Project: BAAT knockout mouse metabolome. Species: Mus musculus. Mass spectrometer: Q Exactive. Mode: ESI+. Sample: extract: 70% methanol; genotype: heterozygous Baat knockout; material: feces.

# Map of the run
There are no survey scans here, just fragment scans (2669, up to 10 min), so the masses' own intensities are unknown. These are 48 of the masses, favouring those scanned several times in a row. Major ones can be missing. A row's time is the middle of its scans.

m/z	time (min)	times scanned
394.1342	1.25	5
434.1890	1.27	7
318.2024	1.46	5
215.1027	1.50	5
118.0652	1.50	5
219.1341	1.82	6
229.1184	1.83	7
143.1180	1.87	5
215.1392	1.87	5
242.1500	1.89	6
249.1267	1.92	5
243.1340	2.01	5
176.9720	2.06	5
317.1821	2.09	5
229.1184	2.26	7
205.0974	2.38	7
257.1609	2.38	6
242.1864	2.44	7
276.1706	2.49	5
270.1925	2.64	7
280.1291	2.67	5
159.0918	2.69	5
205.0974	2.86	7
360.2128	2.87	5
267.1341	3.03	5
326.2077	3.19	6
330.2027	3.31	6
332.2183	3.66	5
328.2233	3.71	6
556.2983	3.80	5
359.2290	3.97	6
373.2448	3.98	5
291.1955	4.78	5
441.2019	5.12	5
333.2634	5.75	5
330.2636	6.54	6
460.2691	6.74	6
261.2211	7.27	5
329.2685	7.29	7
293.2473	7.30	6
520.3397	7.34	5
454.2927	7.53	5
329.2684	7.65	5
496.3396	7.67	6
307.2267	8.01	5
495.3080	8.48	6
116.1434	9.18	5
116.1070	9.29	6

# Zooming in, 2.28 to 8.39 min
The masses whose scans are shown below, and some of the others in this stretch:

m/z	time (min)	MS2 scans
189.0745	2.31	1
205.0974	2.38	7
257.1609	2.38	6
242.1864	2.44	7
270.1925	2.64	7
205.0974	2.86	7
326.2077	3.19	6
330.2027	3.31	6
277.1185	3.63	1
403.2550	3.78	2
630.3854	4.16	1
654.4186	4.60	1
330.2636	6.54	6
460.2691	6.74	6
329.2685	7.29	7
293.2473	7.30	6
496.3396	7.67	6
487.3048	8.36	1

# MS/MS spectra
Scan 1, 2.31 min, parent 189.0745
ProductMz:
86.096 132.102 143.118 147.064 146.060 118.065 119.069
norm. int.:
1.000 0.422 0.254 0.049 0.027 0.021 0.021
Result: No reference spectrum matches. No confident formula.

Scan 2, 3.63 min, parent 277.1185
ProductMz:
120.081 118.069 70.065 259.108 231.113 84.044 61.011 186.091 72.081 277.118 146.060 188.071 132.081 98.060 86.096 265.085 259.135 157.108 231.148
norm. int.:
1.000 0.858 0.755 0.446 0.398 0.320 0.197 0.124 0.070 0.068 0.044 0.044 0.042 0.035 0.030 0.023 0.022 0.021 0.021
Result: Tentatively 3-(5-benzyl-3,6-dioxopiperazin-2-yl)propanoic acid, O=C(O)CCC1NC(=O)C(Cc2ccccc2)NC1=O or a related isomer (C14H16N2O4, [M+H]+). Confidence 0.64. Class: Carboxylic acids and derivatives.

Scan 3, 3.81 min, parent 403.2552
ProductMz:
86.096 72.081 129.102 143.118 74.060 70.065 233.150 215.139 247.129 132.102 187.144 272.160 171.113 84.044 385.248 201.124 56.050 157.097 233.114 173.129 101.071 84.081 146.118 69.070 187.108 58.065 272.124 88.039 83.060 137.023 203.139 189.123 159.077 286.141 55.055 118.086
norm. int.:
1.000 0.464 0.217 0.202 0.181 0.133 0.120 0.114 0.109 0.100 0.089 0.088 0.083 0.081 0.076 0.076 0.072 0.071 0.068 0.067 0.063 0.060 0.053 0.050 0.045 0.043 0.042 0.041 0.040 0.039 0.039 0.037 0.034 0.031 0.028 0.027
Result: C18H35N4O6+; most likely C18H34N4O6 as [M+H]+. No structure assigned. This scan alone may not settle the call. Confidence 0.81.

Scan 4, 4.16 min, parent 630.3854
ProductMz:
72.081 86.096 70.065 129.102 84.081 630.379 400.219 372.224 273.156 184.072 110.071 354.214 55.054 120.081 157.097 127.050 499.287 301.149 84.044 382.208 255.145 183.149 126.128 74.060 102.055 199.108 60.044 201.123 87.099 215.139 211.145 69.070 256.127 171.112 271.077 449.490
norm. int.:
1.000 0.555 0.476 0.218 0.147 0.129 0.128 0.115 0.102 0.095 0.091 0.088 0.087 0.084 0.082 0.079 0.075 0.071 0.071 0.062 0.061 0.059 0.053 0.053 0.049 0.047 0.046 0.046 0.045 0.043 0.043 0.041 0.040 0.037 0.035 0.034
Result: Assigned ions: 86.096 C5H12N+, 72.081 C4H10N+. Ion formula probably C33H52N5O7+. Confidence 0.56.

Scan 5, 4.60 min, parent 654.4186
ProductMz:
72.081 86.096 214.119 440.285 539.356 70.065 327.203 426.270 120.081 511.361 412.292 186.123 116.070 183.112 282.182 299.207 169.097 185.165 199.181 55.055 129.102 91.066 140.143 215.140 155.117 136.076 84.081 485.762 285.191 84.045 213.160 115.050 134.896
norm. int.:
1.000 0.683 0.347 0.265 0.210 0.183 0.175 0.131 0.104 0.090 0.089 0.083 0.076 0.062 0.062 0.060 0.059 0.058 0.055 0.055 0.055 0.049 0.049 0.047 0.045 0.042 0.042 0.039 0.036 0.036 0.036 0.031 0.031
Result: Fragment formulas: 539.356 C26H47N6O6+, 327.203 C15H27N4O4+, 214.119 C9H16N3O3+, 86.096 C5H12N+, 72.081 C4H10N+, 70.065 C4H8N+. Ion formula probably C31H56N7O8+. Confidence 0.52.

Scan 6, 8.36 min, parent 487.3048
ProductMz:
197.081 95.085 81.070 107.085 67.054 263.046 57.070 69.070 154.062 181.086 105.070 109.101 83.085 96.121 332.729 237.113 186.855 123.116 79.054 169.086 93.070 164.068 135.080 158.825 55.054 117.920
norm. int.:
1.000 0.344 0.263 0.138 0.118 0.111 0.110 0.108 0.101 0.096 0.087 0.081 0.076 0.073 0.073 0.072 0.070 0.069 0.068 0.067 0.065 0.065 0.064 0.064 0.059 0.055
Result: Ion formula C29H43O6+; adduct and structure open. This scan alone may not settle the call. Confidence 0.95.

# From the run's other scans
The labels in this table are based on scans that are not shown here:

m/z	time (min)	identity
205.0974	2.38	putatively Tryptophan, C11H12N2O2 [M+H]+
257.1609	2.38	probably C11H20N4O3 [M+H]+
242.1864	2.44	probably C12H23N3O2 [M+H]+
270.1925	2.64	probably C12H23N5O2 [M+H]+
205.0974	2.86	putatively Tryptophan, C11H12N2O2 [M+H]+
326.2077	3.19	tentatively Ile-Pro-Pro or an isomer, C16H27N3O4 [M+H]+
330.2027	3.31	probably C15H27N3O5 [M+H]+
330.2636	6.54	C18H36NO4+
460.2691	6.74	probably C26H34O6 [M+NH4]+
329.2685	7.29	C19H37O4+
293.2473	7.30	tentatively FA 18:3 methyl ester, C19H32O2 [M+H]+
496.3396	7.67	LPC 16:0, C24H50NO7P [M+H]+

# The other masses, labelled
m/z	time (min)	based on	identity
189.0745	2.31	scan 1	unknown
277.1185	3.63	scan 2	tentatively 3-(5-benzyl-3,6-dioxopiperazin-2-yl)propanoic acid or an isomer, C14H16N2O4 [M+H]+
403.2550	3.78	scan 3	probably C18H34N4O6 [M+H]+
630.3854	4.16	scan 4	tentatively C33H52N5O7+
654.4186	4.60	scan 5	tentatively C31H56N7O8+
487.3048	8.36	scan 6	probably C29H43O6+